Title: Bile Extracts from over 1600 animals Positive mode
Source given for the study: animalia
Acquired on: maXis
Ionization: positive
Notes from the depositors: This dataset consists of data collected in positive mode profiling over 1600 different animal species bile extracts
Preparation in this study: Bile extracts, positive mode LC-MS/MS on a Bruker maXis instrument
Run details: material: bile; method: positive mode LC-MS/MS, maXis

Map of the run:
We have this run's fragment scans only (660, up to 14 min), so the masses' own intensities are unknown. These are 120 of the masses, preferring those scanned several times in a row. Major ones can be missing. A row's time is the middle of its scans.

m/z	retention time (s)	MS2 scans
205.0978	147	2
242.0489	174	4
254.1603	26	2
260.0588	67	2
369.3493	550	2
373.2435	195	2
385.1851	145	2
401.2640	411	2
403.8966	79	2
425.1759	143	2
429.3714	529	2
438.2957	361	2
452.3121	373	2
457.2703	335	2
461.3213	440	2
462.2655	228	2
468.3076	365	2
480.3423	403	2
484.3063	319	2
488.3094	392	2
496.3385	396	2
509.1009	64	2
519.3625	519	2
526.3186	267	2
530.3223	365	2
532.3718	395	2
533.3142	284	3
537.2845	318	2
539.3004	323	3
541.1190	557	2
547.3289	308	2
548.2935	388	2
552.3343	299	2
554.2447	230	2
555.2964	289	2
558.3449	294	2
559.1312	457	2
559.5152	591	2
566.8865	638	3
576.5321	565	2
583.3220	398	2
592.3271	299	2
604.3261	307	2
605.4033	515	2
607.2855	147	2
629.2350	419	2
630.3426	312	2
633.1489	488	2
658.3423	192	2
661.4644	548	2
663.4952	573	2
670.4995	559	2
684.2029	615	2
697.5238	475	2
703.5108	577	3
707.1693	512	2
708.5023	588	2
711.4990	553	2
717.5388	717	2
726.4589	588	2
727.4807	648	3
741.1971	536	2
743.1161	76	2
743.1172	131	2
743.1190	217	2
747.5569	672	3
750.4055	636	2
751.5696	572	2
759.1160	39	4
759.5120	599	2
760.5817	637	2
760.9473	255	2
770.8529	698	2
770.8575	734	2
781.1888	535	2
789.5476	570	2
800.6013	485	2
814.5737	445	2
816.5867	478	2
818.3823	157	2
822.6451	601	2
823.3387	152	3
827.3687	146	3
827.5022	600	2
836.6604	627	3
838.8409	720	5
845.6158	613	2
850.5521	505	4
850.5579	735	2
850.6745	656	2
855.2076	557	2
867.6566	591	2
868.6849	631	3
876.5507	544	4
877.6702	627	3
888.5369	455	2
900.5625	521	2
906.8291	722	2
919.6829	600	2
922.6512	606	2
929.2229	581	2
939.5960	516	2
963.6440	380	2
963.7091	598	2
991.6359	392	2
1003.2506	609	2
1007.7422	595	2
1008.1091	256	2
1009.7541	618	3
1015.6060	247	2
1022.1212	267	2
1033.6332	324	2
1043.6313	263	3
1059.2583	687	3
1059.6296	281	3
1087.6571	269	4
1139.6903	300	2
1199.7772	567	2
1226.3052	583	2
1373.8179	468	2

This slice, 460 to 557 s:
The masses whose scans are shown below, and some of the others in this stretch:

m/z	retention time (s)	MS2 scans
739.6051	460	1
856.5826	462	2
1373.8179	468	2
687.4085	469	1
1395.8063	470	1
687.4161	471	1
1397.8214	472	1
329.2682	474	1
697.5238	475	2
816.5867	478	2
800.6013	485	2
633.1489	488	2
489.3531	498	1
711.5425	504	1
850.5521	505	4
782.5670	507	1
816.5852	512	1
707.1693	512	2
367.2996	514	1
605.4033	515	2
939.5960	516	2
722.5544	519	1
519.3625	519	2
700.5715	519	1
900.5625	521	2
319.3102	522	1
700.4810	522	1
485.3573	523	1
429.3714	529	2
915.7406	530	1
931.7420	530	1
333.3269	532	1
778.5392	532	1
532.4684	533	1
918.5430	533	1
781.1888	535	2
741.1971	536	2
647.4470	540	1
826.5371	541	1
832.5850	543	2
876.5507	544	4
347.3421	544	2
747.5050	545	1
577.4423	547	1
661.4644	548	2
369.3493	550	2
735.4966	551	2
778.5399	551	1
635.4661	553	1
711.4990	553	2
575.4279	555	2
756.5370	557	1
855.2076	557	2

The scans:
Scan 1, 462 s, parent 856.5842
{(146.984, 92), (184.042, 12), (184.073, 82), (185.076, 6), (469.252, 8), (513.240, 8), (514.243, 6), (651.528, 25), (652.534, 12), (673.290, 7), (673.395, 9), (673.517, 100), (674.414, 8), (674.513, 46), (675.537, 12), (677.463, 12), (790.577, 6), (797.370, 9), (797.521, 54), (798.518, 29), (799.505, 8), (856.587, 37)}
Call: A weak lead: PC 40:6, C48H84NO8P, [M+Na]+.
Peak formulas, by exact mass:
- 146.984 C4H4O4P+
- 513.240 C27H39NaO6P+
- 675.537 C45H71O4+
- 677.463 C41H67NaO4P+
- 856.587 C48H84NNaO8P+ precursor

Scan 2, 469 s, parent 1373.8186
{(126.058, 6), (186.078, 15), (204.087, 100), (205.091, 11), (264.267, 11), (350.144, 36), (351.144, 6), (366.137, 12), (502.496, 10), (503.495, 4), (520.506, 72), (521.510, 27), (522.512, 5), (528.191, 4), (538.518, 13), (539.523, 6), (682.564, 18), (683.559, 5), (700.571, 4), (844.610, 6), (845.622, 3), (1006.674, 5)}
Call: Ion C65H121N4O26+, likely [M+NH4]+ of C65H117N3O26; structure open. Likely class: Sphingolipids.
Peak formulas, by exact mass:
- 204.087 C8H14NO5+
- 264.267 C18H34N+
- 350.144 C14H24NO9+

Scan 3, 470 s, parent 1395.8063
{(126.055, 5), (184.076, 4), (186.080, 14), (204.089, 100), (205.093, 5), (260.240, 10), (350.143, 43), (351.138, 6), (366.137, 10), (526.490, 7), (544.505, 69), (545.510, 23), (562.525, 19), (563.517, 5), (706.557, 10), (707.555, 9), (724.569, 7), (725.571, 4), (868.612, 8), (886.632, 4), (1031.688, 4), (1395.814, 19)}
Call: The ion is C65H120N4NaO26+. Another ion of the same compound would help confirm this.
Peak formulas, by exact mass:
- 126.055 C6H8NO2+
- 1395.814 C65H120N4NaO26+ precursor

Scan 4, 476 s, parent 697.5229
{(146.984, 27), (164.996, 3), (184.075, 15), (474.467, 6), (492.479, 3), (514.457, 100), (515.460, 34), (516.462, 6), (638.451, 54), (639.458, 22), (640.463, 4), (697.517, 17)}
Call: [M+Na]+ of SM 32:1;O2, C37H75N2O6P.
Peak formulas, by exact mass:
- 146.984 C4H4O4P+
- 184.075 C12H10NO+
- 638.451 C34H66NNaO6P+
- 697.517 C37H75N2NaO6P+ precursor

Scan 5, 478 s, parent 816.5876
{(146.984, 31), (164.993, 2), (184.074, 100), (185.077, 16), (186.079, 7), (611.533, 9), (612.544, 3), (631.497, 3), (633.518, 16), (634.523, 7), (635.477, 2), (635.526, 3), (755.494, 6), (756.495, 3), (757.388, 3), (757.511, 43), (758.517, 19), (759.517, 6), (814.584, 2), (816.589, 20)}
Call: Ion formula probably C46H84NNaO7P+. Likely class: Glycerophospholipids.
Peak formulas, by exact mass:
- 146.984 C4H4O4P+
- 757.511 C43H75NaO7P+

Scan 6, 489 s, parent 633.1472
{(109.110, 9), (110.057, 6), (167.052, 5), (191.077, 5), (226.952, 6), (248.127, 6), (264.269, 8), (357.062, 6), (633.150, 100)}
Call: Likely siloxane background ion. A better scan would help confirm this.

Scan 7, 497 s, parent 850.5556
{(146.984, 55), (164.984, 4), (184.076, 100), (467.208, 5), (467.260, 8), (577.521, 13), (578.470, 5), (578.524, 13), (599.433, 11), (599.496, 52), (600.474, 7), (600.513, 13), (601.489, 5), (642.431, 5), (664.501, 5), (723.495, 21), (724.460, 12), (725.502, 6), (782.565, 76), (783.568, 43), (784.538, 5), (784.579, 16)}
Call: Ion formula probably C47H81NO10P+.
Peak formulas, by exact mass:
- 146.984 C4H4O4P+
- 184.076 C12H10NO+
- 578.470 C35H65NO3P+
- 599.433 C37H59O6+
- 600.474 C34H67NO5P+
- 723.495 C41H72O8P+

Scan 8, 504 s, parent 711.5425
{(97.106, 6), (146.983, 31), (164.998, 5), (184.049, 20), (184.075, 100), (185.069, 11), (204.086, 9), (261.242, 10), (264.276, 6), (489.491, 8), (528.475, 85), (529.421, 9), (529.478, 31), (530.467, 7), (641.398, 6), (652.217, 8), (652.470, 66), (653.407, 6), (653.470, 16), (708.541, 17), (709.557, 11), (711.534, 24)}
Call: Ion C40H76N2O6P+, likely [M+H]+ of C40H75N2O6P; structure open.
Peak formulas, by exact mass:
- 146.983 C4H4O4P+
- 184.075 C12H10NO+
- 185.069 C4H14N2O4P+
- 261.242 C15H33O3+
- 528.475 C35H62NO2+
- 530.467 C31H65NO3P+
- 652.470 C37H67NO6P+

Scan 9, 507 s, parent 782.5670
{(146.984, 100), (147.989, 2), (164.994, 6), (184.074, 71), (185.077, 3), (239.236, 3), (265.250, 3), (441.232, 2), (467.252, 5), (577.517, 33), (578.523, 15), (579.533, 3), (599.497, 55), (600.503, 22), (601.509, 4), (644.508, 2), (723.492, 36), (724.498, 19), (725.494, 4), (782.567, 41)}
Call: Ion C42H82NNaO8P+, likely [M+Na]+ of C42H82NO8P; structure open. Likely class: Glycerophospholipids.
Peak formulas, by exact mass:
- 146.984 C4H4O4P+
- 467.252 C23H41NaO6P+
- 723.492 C39H73NaO8P+
- 782.567 C42H82NNaO8P+ precursor

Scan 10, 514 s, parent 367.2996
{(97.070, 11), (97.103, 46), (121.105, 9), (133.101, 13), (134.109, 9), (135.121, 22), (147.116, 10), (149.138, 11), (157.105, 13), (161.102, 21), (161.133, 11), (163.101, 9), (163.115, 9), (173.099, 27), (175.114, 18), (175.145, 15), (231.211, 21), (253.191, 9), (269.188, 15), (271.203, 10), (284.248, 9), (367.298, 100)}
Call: Low-mass fragments fit 161.133 C12H17+, 149.138 C5H17N4O+, 147.116 C11H15+, 133.101 C10H13+.

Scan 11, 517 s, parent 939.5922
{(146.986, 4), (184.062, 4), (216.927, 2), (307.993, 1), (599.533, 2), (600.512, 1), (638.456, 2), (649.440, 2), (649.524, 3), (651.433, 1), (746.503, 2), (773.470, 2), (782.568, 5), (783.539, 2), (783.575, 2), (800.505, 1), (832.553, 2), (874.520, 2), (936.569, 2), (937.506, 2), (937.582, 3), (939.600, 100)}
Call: Ion formula probably C51H88O13P+. A better scan would help confirm this.

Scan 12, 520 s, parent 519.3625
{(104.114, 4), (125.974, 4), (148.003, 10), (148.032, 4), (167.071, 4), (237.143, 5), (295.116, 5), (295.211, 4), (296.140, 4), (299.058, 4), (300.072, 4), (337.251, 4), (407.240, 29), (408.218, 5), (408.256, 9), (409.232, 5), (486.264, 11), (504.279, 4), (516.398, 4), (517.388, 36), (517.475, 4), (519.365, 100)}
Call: Ion formula probably C29H52NaO6+. A better scan would help confirm this.

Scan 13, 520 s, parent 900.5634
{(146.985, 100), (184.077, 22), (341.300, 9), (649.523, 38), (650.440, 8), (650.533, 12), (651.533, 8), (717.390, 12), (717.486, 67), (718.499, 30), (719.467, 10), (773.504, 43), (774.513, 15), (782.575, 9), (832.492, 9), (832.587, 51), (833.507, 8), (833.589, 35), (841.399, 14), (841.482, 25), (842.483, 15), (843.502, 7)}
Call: Ion formula probably C49H84NNaO10P+. Another ion of the same compound would help confirm this.
Peak formulas, by exact mass:
- 146.985 C4H4O4P+
- 184.077 C12H10NO+

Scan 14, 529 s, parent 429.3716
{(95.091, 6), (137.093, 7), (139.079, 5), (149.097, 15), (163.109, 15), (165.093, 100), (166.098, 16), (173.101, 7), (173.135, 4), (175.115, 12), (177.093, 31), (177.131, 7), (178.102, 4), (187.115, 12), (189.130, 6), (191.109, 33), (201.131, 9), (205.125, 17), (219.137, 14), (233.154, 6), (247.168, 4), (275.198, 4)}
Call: The ion is C29H49O2+. A better scan would help confirm this. Some main peaks are unassigned, so the spectrum may be mixed.

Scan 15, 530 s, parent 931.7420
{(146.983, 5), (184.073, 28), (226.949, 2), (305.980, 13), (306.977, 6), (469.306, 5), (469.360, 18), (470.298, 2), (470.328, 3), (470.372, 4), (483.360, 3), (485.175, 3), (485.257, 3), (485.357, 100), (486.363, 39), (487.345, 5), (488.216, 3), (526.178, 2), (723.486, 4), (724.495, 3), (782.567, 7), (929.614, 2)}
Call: A weak lead: PS O-46:2, C52H100NO9P, [M+NH4]+.
Peak formulas, by exact mass:
- 146.983 C4H4O4P+
- 184.073 C5H15NO4P+

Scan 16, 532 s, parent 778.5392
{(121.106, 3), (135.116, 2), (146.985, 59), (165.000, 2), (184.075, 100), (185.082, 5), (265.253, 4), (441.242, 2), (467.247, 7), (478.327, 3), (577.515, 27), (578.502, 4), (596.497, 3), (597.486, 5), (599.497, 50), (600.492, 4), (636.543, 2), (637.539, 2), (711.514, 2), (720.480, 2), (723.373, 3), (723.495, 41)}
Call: Ion C44H77NO8P+, likely [M+H]+ of C44H76NO8P; structure open. Likely class: Glycerophospholipids.
Peak formulas, by exact mass:
- 146.985 C4H4O4P+
- 184.075 C12H10NO+
- 723.495 C41H72O8P+

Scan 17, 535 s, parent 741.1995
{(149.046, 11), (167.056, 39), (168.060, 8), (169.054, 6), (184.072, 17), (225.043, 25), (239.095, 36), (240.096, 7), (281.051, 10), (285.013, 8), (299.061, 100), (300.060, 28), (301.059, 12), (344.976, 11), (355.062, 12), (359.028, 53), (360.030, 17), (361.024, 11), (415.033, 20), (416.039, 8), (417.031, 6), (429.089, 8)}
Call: Likely siloxane background ion.

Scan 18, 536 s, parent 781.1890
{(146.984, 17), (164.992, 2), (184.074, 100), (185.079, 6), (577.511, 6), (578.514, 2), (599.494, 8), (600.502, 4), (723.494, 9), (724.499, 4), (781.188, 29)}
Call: Likely siloxane background ion. A better scan would help confirm this.

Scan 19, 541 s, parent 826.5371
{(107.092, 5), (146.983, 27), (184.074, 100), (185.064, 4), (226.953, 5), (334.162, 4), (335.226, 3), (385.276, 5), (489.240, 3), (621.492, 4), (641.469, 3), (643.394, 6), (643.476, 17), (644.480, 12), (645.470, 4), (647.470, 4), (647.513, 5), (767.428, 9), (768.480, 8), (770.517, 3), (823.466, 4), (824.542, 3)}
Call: Likely the lipid PC 40:9;O (C48H78NO9P, [M+H-H2O]+).

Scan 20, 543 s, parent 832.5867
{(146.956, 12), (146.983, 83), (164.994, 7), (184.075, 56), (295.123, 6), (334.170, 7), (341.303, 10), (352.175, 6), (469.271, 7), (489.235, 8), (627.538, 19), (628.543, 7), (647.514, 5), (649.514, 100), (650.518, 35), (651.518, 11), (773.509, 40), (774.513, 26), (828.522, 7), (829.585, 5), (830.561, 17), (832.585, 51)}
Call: Ion formula probably C46H84NNaO8P+. Likely class: Glycerophospholipids.
Peak formulas, by exact mass:
- 146.983 C4H4O4P+
- 341.303 C21H41O3+
- 489.235 C25H39NaO6P+
- 773.509 C43H75NaO8P+
- 832.585 C46H84NNaO8P+ precursor

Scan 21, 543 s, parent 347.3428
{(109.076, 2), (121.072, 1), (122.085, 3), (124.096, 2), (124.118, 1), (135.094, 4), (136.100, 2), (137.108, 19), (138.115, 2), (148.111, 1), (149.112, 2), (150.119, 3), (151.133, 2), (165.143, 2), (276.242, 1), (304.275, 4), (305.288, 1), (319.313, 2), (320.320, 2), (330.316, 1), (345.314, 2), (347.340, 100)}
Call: Mass differences fit C2H4 to 319.313. Formula candidates: C23H43N2+, score 0.56. If right, neutral C23H42N2, [M+H]+. If C23H43N2+: assigned product ions: 330.316 C23H40N+, 319.313 C21H39N2+, 148.111 C10H14N+, 137.108 C8H13N2+, 109.076 C6H9N2+.

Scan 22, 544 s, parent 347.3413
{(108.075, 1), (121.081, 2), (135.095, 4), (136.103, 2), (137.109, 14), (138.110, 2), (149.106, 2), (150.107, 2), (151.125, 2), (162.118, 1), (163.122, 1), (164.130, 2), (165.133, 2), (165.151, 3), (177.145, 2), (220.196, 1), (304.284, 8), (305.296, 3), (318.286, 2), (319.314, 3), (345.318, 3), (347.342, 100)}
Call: Ion formula probably C23H43N2+.

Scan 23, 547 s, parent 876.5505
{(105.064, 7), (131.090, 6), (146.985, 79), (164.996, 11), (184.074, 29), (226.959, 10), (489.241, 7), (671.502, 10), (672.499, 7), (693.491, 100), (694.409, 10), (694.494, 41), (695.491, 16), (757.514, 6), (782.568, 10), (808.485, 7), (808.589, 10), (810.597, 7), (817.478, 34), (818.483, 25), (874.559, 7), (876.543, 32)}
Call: Ion formula probably C50H80NNaO8P+. Likely class: Glycerophospholipids.
Peak formulas, by exact mass:
- 146.985 C4H4O4P+
- 693.491 C47H65O4+
- 782.568 C49H77NNaO5+
- 808.485 C45H72NNaO8P+
- 817.478 C47H71NaO8P+
- 876.543 C50H80NNaO8P+ precursor

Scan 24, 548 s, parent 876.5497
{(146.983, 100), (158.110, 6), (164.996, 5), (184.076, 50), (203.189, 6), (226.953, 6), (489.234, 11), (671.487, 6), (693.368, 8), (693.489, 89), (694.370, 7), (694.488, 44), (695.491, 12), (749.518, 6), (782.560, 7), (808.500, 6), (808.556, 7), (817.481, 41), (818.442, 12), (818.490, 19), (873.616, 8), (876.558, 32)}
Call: Ion C50H80NNaO8P+, likely [M+Na]+ of C50H80NO8P; structure open. Likely class: Glycerophospholipids.
Peak formulas, by exact mass:
- 184.076 C12H10NO+
- 694.488 C41H70NNaO4P+
- 817.481 C47H71NaO8P+
- 876.558 C50H80NNaO8P+ precursor

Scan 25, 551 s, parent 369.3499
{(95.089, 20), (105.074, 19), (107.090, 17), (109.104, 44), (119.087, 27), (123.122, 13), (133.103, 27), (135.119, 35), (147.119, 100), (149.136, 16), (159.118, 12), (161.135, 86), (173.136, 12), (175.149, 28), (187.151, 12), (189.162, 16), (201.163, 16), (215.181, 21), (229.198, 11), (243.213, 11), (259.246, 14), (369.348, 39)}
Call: The ion is C27H45+. Some main peaks are unassigned, so the spectrum may be mixed.

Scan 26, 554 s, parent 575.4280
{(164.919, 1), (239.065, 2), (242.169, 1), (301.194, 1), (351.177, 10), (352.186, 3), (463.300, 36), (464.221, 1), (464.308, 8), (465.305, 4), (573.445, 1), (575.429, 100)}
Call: Ion C33H60NaO6+, likely [M+Na]+ of C33H60O6; structure open. A better scan would help confirm this.
Peak formulas, by exact mass:
- 351.177 C17H28NaO6+
- 463.300 C25H44NaO6+
- 575.429 C33H60NaO6+ precursor
Possible structures for C33H60O6 [M+Na]+ (probability):
- tris(2-ethylhexyl) cyclohexane-1,2,4-tricarboxylate, CCCCC(CC)COC(=O)C1CCC(C(=O)OCC(CC)CCCC)C(C(=O)OCC(CC)CCCC)C1: 0.22
- tris(2-ethylhexyl) cyclohexane-1,3,5-tricarboxylate, CCCCC(CC)COC(=O)C1CC(C(=O)OCC(CC)CCCC)CC(C(=O)OCC(CC)CCCC)C1: 0.07
- tris(2-ethylhexyl) cyclohexane-1,2,3-tricarboxylate, CCCCC(CC)COC(=O)C1CCCC(C(=O)OCC(CC)CCCC)C1C(=O)OCC(CC)CCCC: 0.03
- other: 0.68

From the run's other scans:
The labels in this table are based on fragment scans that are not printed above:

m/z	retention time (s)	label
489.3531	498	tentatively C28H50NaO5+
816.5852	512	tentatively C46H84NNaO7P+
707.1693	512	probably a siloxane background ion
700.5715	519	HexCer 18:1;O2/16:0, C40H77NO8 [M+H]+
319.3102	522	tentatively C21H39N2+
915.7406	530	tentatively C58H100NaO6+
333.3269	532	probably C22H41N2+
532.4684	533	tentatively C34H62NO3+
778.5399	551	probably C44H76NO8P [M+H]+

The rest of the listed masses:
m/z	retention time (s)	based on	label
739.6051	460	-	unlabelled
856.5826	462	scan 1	tentatively PC 40:6, C48H84NO8P [M+Na]+
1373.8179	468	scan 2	probably C65H117N3O26 [M+NH4]+
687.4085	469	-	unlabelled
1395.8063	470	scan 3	probably C65H120N4NaO26+
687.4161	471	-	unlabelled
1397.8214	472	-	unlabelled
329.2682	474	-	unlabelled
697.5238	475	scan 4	SM 32:1;O2, C37H75N2O6P [M+Na]+
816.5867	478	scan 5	tentatively C46H84NNaO7P+
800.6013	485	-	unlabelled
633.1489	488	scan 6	probably a siloxane background ion
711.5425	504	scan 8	probably C40H75N2O6P [M+H]+
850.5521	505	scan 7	tentatively C47H81NO10P+
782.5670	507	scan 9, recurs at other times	probably C42H82NO8P [M+Na]+ (perhaps background, or a peak's tail)
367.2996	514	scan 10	unlabelled
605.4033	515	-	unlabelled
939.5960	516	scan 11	tentatively C51H88O13P+
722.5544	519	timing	probably [M+Na]+ of the molecule that gives 700.5715 (HexCer 18:1;O2/16:0)
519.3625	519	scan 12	tentatively C29H52NaO6+
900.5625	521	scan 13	tentatively C49H84NNaO10P+
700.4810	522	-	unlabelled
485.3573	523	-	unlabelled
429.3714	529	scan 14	probably C29H49O2+ (the spectrum may be mixed)
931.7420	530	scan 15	tentatively PS O-46:2, C52H100NO9P [M+NH4]+
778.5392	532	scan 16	probably C44H76NO8P [M+H]+
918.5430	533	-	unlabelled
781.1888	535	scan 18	probably a siloxane background ion
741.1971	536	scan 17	probably a siloxane background ion
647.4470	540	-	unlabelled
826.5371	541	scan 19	likely PC 40:9;O, C48H78NO9P [M+H-H2O]+
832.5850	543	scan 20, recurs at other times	tentatively C46H84NNaO8P+ (perhaps background, or a peak's tail)
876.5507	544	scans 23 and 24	probably C50H80NO8P [M+Na]+
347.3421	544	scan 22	tentatively C23H43N2+
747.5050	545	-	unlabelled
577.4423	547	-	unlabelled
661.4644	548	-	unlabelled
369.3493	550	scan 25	probably C27H45+ (the spectrum may be mixed)
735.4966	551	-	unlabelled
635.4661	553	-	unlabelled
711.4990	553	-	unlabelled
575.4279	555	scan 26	probably C33H60O6 [M+Na]+
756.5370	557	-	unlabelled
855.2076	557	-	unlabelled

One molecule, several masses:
- At 519 s, 2 masses probably come from one molecule, HexCer 18:1;O2/16:0 (C40H77NO8): 700.5715 [M+H]+ and 722.5544 [M+Na]+.